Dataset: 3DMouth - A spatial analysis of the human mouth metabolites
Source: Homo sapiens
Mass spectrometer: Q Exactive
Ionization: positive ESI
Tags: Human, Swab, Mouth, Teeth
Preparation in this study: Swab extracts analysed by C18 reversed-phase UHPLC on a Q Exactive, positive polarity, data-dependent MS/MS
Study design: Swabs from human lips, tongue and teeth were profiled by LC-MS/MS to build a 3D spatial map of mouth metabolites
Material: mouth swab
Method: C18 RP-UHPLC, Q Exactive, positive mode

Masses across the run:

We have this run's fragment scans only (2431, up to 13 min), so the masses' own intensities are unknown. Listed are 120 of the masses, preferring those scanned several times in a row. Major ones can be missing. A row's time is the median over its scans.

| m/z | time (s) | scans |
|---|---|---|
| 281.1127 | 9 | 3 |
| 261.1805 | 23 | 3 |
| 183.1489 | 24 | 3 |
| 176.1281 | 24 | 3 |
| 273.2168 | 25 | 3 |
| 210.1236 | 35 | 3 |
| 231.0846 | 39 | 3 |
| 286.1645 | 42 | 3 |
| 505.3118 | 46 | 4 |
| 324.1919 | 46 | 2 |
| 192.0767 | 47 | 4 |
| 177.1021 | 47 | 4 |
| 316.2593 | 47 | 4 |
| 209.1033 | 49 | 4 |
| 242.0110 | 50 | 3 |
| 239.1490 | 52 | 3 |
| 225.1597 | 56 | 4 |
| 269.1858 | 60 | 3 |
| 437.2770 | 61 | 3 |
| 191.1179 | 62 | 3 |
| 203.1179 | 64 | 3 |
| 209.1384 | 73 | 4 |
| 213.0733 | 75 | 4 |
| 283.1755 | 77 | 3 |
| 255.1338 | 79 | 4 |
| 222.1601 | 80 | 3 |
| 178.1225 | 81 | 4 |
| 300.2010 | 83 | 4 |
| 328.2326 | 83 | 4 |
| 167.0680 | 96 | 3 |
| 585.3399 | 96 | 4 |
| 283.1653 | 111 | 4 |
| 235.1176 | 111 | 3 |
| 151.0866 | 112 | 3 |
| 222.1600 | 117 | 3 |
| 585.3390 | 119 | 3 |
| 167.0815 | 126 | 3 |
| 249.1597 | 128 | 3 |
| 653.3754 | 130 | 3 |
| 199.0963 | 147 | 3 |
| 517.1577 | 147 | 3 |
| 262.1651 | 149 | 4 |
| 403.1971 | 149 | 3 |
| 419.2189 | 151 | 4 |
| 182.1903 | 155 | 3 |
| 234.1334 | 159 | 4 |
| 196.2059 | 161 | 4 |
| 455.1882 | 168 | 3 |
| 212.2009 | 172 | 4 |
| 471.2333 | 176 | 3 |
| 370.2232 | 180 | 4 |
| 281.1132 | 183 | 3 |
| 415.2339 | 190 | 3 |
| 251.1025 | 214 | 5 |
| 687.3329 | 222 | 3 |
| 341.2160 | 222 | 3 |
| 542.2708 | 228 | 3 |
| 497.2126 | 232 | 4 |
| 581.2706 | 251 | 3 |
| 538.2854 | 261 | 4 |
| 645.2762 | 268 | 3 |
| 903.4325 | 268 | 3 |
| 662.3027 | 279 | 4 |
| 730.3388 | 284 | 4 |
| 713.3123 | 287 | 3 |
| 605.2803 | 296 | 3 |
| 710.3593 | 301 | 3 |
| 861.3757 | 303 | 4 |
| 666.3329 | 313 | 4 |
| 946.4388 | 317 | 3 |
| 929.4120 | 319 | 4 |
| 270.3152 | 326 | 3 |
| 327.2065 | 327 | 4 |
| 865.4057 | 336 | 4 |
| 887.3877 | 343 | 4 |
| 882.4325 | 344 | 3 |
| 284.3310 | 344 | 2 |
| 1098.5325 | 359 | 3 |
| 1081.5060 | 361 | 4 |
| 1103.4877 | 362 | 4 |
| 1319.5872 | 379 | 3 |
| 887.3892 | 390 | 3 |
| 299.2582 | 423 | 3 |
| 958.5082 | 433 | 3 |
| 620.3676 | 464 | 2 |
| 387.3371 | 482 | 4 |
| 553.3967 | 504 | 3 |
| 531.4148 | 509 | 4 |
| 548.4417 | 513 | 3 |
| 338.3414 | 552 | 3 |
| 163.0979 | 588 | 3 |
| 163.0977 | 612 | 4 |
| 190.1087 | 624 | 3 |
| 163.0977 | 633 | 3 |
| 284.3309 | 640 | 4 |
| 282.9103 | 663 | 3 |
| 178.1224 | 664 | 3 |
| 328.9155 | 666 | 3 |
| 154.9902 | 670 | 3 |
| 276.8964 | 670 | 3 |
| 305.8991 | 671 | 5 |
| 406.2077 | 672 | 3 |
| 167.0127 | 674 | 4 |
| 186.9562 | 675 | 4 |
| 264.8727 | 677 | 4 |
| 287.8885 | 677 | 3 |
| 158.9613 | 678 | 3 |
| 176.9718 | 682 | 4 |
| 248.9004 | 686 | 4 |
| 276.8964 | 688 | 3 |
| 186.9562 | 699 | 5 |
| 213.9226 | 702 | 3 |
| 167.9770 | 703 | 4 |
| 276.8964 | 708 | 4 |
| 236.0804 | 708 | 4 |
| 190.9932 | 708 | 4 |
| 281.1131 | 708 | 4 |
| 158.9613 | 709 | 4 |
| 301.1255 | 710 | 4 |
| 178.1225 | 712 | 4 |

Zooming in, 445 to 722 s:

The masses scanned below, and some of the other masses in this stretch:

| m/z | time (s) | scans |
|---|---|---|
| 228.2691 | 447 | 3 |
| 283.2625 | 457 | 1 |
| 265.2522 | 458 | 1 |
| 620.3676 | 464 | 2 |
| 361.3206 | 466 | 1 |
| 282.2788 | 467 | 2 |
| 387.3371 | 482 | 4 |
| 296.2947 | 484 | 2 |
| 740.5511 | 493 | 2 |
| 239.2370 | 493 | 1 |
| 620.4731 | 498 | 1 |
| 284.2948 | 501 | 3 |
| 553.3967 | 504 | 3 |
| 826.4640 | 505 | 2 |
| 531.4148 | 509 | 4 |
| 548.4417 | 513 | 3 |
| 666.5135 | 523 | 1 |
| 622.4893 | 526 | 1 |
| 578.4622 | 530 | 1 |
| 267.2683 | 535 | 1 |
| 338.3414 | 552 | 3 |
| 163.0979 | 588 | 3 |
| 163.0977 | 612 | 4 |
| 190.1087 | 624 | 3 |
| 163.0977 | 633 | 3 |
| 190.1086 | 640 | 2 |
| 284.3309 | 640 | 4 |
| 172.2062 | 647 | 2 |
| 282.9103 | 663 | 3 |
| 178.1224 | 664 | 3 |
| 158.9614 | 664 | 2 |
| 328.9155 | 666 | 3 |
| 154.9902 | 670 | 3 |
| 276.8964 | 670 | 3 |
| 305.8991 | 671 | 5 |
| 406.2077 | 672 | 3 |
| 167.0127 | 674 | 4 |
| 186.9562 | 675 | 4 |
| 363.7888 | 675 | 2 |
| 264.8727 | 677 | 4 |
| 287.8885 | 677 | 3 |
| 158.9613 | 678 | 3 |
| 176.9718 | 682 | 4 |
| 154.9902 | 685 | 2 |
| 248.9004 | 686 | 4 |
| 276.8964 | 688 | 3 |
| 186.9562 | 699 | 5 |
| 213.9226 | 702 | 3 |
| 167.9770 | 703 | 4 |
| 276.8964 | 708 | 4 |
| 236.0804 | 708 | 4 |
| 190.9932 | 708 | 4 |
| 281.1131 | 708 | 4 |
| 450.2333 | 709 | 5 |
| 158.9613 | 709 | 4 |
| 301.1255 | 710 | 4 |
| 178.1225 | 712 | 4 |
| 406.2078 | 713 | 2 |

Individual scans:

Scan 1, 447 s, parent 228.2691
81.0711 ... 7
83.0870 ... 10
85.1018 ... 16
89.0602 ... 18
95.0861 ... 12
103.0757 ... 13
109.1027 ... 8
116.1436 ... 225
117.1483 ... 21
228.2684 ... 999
Composition C15H34N+; not identified further. Likely class: Organonitrogen compounds.
Assigned peaks:
- 228.2684 C15H34N+ precursor
- 116.1436 C7H18N+
- 85.1018 C6H13+

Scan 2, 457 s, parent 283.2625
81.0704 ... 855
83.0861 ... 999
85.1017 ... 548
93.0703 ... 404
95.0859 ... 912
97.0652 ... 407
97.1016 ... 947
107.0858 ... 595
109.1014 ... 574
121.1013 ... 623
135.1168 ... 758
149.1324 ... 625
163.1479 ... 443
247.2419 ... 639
Composition C18H35O2+; not identified further.
Assigned peaks:
- 247.2419 C18H31+ (loss of 2 H2O)
- 149.1324 C11H17+
- 135.1168 C10H15+
- 121.1013 C9H13+
- 109.1014 C8H13+
- 107.0858 C8H11+
- 97.1016 C7H13+
- 97.0652 C6H9O+
- 95.0859 C7H11+
- 93.0703 C7H9+
- 85.1017 C6H13+
- 83.0861 C6H11+
- 81.0704 C6H9+

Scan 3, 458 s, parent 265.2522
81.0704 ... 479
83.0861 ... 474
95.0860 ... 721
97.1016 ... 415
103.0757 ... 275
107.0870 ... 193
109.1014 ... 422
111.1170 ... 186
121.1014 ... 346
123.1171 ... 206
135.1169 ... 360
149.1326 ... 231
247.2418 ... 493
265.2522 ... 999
Composition C18H33O+; not identified further.
Assigned peaks:
- 265.2522 C18H33O+ precursor
- 247.2418 C18H31+ (loss of H2O)
- 149.1326 C11H17+
- 135.1169 C10H15+
- 123.1171 C9H15+
- 121.1014 C9H13+
- 111.1170 C8H15+
- 109.1014 C8H13+
- 107.0870 C8H11+
- 97.1016 C7H13+
- 95.0860 C7H11+
- 83.0861 C6H11+
- 81.0704 C6H9+

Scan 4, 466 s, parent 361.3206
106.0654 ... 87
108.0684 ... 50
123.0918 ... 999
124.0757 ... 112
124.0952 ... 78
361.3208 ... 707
Composition C23H41N2O+; not identified further. Likely class: Benzene and substituted derivatives.
Assigned peaks:
- 361.3208 C23H41N2O+ precursor
- 124.0757 C7H10NO+
- 123.0918 C7H11N2+
- 106.0654 C7H8N+

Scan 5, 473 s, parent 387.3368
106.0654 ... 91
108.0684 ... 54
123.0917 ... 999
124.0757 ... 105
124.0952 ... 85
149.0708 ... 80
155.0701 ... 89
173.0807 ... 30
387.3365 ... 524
C25H43N2O+; most likely C25H42N2O as [M+H]+. No structure assigned. Likely class: Benzene and substituted derivatives.
Assigned peaks:
- 387.3365 C25H43N2O+ precursor
- 149.0708 C8H9N2O+
- 124.0757 C7H10NO+
- 123.0917 C7H11N2+
- 106.0654 C7H8N+

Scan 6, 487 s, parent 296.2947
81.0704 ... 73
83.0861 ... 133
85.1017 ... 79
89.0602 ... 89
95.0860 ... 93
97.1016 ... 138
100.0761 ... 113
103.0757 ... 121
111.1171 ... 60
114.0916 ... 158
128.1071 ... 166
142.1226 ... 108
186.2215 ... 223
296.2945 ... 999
C19H38NO+; most likely C19H37NO as [M+H]+. No structure assigned.
Assigned peaks:
- 296.2945 C19H38NO+ precursor
- 186.2215 C12H28N+
- 142.1226 C8H16NO+
- 128.1071 C7H14NO+
- 114.0916 C6H12NO+
- 111.1171 C8H15+
- 100.0761 C5H10NO+
- 97.1016 C7H13+
- 95.0860 C7H11+
- 85.1017 C6H13+
- 83.0861 C6H11+
- 81.0704 C6H9+

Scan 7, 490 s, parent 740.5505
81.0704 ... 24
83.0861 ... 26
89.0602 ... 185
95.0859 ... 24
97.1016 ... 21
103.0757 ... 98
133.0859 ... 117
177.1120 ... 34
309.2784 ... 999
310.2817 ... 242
C38H78NO12+; most likely C38H74O12 as [M+NH4]+. No structure assigned. Likely class: Fatty Acyls.
Assigned peaks:
- 309.2784 C20H37O2+
- 133.0859 C6H13O3+
- 103.0757 C5H11O2+
- 89.0602 C4H9O2+
Structure candidates for C38H74O12 [M+NH4]+, most likely first:
- CCCCCCCCC=CCCCCCCCC(=O)OCCOCCOCCOCCOCCOCCOCCOCCOCCOCCO (in silico) (22%)
- none of these (78%)

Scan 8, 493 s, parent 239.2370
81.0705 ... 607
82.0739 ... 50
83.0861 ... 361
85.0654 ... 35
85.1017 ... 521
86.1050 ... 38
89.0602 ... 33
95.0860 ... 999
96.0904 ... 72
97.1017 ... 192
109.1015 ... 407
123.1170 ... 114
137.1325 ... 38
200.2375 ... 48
Composition C16H31O+; not identified further. Likely class: Fatty Acyls.
Assigned peaks:
- 123.1170 C9H15+
- 109.1015 C8H13+
- 97.1017 C7H13+
- 95.0860 C7H11+
- 85.1017 C6H13+
- 83.0861 C6H11+
- 81.0705 C6H9+

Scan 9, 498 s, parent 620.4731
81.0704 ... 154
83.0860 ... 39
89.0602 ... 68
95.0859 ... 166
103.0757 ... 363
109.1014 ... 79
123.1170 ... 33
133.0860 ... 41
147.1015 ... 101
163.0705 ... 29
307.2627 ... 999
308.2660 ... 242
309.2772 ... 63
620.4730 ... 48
C33H66NO9+; most likely C33H62O9 as [M+NH4]+. No structure assigned.
Assigned peaks:
- 620.4730 C33H66NO9+ precursor
- 309.2772 C20H37O2+
- 307.2627 C20H35O2+
- 147.1015 C7H15O3+
- 109.1014 C8H13+
- 103.0757 C5H11O2+
- 95.0859 C7H11+
- 81.0704 C6H9+
Structure candidates for C33H62O9 [M+NH4]+, most likely first:
- CCCCCC=CCC=CCCCCCCCC(=O)OCCOCCOCCOCCOCCOCCOCCOC (in silico) (13%)
- none of these (87%)

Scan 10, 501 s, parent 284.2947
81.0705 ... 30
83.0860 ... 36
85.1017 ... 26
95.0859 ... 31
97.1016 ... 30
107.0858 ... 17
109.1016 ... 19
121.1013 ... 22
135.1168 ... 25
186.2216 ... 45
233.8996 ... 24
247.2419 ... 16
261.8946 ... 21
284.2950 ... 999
C18H38NO+; most likely C18H37NO as [M+H]+. No structure assigned.
Assigned peaks:
- 284.2950 C18H38NO+ precursor
- 186.2216 C12H28N+ (loss of C6H10O)
- 135.1168 C10H15+
- 121.1013 C9H13+
- 109.1016 C8H13+
- 107.0858 C8H11+
- 97.1016 C7H13+
- 95.0859 C7H11+
- 85.1017 C6H13+
- 83.0860 C6H11+
- 81.0705 C6H9+

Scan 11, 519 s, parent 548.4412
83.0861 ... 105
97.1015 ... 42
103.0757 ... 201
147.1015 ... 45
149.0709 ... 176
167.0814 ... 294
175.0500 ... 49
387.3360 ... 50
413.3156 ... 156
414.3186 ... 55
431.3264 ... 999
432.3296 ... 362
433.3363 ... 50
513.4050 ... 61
C32H58N3O4+; most likely C32H54N2O4 as [M+NH4]+. No structure assigned.
Assigned peaks:
- 513.4050 C32H53N2O3+ (loss of H2O + NH3)
- 431.3264 C26H43N2O3+
- 387.3360 C25H43N2O+
- 175.0500 C9H7N2O2+
- 167.0814 C8H11N2O2+
- 149.0709 C8H9N2O+
- 147.1015 C7H15O3+
- 103.0757 C5H11O2+
- 97.1015 C7H13+
- 83.0861 C6H11+

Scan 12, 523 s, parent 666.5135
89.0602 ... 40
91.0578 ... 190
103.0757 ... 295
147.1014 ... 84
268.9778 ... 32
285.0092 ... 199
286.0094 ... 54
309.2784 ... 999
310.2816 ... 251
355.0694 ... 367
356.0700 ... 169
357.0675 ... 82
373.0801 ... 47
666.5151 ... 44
C35H72NO10+; most likely C35H68O10 as [M+NH4]+. No structure assigned. Likely class: Fatty Acyls.
Assigned peaks:
- 666.5151 C35H72NO10+ precursor
- 309.2784 C20H37O2+
- 147.1014 C7H15O3+
- 103.0757 C5H11O2+
Structure candidates for C35H68O10 [M+NH4]+, most likely first:
- CCCCCCCCC=CCCCCCCCC(=O)OCCOCCOCCOCCOCCOCCOCCOCCOC (in silico) (14%)
- none of these (86%)

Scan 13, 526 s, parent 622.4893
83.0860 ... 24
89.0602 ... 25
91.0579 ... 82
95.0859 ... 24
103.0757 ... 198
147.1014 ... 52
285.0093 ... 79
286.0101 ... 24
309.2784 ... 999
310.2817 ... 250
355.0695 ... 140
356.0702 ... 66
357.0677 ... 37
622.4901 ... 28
C33H68NO9+; most likely C33H64O9 as [M+NH4]+. No structure assigned. Likely class: Fatty Acyls.
Assigned peaks:
- 622.4901 C33H68NO9+ precursor
- 309.2784 C20H37O2+
- 147.1014 C7H15O3+
- 103.0757 C5H11O2+
Structure candidates for C33H64O9 [M+NH4]+, most likely first:
- CCCCCCCCC=CCCCCCCCC(=O)OCCOCCOCCOCCOCCOCCOCCOC (in silico) (17%)
- none of these (83%)

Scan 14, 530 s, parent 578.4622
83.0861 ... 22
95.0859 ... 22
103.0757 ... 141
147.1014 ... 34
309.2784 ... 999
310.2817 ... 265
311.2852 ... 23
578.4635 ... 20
C31H64NO8+; most likely C31H60O8 as [M+NH4]+. No structure assigned.
Assigned peaks:
- 578.4635 C31H64NO8+ precursor
- 309.2784 C20H37O2+
- 103.0757 C5H11O2+
Structure candidates for C31H60O8 [M+NH4]+, most likely first:
- CCCCCCCCC=CCCCCCCCC(=O)OCCOCCOCCOCCOCCOCCOC (in silico) (17%)
- none of these (83%)

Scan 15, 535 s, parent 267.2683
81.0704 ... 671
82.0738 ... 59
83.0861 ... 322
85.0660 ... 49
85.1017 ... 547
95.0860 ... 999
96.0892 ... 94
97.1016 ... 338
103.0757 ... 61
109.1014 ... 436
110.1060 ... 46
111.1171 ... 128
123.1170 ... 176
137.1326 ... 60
Composition C18H35O+; not identified further. Likely class: Fatty Acyls.
Assigned peaks:
- 137.1326 C10H17+
- 123.1170 C9H15+
- 111.1171 C8H15+
- 109.1014 C8H13+
- 97.1016 C7H13+
- 95.0860 C7H11+
- 85.1017 C6H13+
- 85.0660 C5H9O+
- 83.0861 C6H11+
- 81.0704 C6H9+
Structure candidates for C18H36O2 [M+H-H2O]+, most likely first:
- stearic acid, CCCCCCCCCCCCCCCCCC(=O)O (10%)
- none of these (90%)

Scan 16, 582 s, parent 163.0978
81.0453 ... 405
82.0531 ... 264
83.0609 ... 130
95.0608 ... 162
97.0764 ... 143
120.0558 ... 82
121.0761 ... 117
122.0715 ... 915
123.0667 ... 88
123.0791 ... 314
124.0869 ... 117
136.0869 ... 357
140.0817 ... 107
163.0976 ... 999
Composition C8H11N4+; not identified further.
Assigned peaks:
- 163.0976 C8H11N4+ precursor
- 136.0869 C7H10N3+ (loss of HCN)
- 124.0869 C6H10N3+ (loss of C2HN)
- 123.0791 C6H9N3+•
- 123.0667 C5H7N4+ (loss of C3H4)
- 122.0715 C6H8N3+ (loss of C2H3N)
- 121.0761 C7H9N2+ (loss of CH2N2)
- 120.0558 C6H6N3+ (loss of C2H5N)
- 97.0764 C5H9N2+ (loss of C3H2N2)
- 95.0608 C5H7N2+ (loss of C3H4N2)
- 83.0609 C4H7N2+ (loss of C4H4N2)
- 81.0453 C4H5N2+ (loss of C4H6N2)

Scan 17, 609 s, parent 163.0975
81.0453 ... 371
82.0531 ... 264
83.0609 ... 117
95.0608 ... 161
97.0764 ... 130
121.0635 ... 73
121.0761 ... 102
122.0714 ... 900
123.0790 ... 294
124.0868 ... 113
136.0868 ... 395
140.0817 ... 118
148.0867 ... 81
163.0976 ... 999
Composition C8H11N4+; not identified further.
Assigned peaks:
- 163.0976 C8H11N4+ precursor
- 136.0868 C7H10N3+ (loss of HCN)
- 124.0868 C6H10N3+ (loss of C2HN)
- 123.0790 C6H9N3+•
- 122.0714 C6H8N3+ (loss of C2H3N)
- 121.0761 C7H9N2+ (loss of CH2N2)
- 97.0764 C5H9N2+ (loss of C3H2N2)
- 95.0608 C5H7N2+ (loss of C3H4N2)
- 83.0609 C4H7N2+ (loss of C4H4N2)
- 81.0453 C4H5N2+ (loss of C4H6N2)

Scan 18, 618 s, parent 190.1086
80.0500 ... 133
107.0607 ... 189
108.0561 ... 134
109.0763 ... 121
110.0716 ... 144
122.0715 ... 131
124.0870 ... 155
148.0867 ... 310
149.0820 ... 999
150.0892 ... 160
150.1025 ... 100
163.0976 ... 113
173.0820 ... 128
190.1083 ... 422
Composition C9H12N5+; not identified further.
Assigned peaks:
- 190.1083 C9H12N5+ precursor
- 173.0820 C9H9N4+ (loss of NH3)
- 163.0976 C8H11N4+ (loss of HCN)
- 150.1025 C8H12N3+ (loss of CN2)
- 150.0892 C7H10N4+•
- 149.0820 C7H9N4+ (loss of C2H3N)
- 148.0867 C8H10N3+ (loss of CH2N2)
- 124.0870 C6H10N3+ (loss of C3H2N2)
- 122.0715 C6H8N3+ (loss of C3H4N2)
- 110.0716 C5H8N3+ (loss of C4H4N2)
- 109.0763 C6H9N2+ (loss of C3H3N3)
- 108.0561 C5H6N3+ (loss of C4H6N2)
- 107.0607 C6H7N2+ (loss of C3H5N3)
- 80.0500 C5H6N+

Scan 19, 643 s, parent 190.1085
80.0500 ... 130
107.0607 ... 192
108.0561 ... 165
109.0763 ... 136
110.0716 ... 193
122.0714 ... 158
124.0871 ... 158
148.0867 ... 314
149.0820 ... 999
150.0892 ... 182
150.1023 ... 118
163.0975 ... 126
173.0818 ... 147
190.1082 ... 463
Composition C9H12N5+; not identified further.
Assigned peaks:
- 190.1082 C9H12N5+ precursor
- 173.0818 C9H9N4+ (loss of NH3)
- 163.0975 C8H11N4+ (loss of HCN)
- 150.1023 C8H12N3+ (loss of CN2)
- 150.0892 C7H10N4+•
- 149.0820 C7H9N4+ (loss of C2H3N)
- 148.0867 C8H10N3+ (loss of CH2N2)
- 124.0871 C6H10N3+ (loss of C3H2N2)
- 122.0714 C6H8N3+ (loss of C3H4N2)
- 110.0716 C5H8N3+ (loss of C4H4N2)
- 109.0763 C6H9N2+ (loss of C3H3N3)
- 108.0561 C5H6N3+ (loss of C4H6N2)
- 107.0607 C6H7N2+ (loss of C3H5N3)
- 80.0500 C5H6N+

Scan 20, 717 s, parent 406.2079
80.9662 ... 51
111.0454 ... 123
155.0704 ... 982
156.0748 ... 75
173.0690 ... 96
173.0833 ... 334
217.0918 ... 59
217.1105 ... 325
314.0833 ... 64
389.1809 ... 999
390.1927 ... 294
Composition C18H32NO9+; not identified further.
Assigned peaks:
- 389.1809 C18H29O9+ (loss of NH3)
- 217.1105 C13H15NO2+•
- 173.0833 C11H11NO+•
- 111.0454 C6H7O2+

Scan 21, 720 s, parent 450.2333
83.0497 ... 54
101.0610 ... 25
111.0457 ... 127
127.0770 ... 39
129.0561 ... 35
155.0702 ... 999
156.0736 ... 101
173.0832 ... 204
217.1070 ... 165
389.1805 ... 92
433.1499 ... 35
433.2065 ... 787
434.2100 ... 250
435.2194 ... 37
Composition C20H36NO10+; not identified further. Likely class: Carboxylic acids and derivatives.
Assigned peaks:
- 433.2065 C20H33O10+ (loss of NH3)
- 389.1805 C18H29O9+ (loss of C2H7NO)
- 217.1070 C10H17O5+
- 173.0832 C11H11NO+•
- 83.0497 C5H7O+

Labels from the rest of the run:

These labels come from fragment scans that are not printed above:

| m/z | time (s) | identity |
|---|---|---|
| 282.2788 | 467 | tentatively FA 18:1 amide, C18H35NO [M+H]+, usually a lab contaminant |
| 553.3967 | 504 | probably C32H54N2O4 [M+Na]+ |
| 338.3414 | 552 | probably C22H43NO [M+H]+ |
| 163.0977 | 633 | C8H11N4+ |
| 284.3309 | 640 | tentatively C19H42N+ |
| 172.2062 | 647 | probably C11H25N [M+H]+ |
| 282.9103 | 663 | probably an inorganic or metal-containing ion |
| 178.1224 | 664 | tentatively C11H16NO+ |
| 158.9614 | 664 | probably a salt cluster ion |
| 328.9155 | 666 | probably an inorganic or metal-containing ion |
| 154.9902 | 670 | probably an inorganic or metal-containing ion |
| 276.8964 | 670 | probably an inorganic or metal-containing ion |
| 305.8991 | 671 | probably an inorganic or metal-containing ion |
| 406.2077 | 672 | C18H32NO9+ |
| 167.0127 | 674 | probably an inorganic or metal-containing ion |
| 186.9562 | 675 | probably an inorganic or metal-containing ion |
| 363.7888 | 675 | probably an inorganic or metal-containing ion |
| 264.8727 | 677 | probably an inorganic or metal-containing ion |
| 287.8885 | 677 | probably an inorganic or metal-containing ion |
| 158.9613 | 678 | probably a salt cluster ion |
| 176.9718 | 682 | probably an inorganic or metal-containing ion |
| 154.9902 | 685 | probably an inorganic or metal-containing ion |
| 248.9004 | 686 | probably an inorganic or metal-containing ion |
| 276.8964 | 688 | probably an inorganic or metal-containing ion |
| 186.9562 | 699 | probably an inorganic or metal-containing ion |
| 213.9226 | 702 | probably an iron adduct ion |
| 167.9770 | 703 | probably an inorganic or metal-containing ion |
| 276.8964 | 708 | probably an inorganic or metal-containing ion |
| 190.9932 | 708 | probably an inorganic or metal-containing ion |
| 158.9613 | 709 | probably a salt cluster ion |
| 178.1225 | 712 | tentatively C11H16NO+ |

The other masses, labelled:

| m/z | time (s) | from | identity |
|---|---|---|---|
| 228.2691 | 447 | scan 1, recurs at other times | C15H34N+ (perhaps background, or a peak's tail) |
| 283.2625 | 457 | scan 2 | C18H35O2+ |
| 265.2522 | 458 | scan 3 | C18H33O+ |
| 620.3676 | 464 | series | likely a PEG-type polymer or detergent, one of a series 44.026 Da apart in neutral mass |
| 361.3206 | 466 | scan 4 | C23H41N2O+ |
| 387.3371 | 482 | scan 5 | probably C25H42N2O [M+H]+ |
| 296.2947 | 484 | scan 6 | probably C19H37NO [M+H]+ |
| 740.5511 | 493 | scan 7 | probably C38H74O12 [M+NH4]+ |
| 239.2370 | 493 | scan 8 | C16H31O+ |
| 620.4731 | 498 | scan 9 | probably C33H62O9 [M+NH4]+ |
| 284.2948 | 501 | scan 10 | probably C18H37NO [M+H]+ |
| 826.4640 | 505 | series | likely a PEG-type polymer or detergent, one of a series 44.026 Da apart in neutral mass |
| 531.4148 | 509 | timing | probably [M+H]+ of the molecule that gives 548.4417 (C32H54N2O4) |
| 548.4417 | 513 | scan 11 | probably C32H54N2O4 [M+NH4]+ |
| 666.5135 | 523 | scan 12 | probably C35H68O10 [M+NH4]+ |
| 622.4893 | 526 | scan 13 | probably C33H64O9 [M+NH4]+ |
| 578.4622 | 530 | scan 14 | probably C31H60O8 [M+NH4]+ |
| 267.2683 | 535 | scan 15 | C18H35O+ |
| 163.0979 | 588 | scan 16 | C8H11N4+ |
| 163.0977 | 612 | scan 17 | C8H11N4+ |
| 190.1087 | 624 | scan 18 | C9H12N5+ |
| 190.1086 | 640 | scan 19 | C9H12N5+ |
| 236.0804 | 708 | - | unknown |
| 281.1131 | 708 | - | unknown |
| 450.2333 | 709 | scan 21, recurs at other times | C20H36NO10+ (perhaps background, or a peak's tail) |
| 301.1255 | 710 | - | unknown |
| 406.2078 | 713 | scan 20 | C18H32NO9+ |

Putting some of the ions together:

- At 513 s, 2 masses probably come from one molecule, C32H54N2O4: 548.4417 [M+NH4]+ and 531.4148 [M+H]+.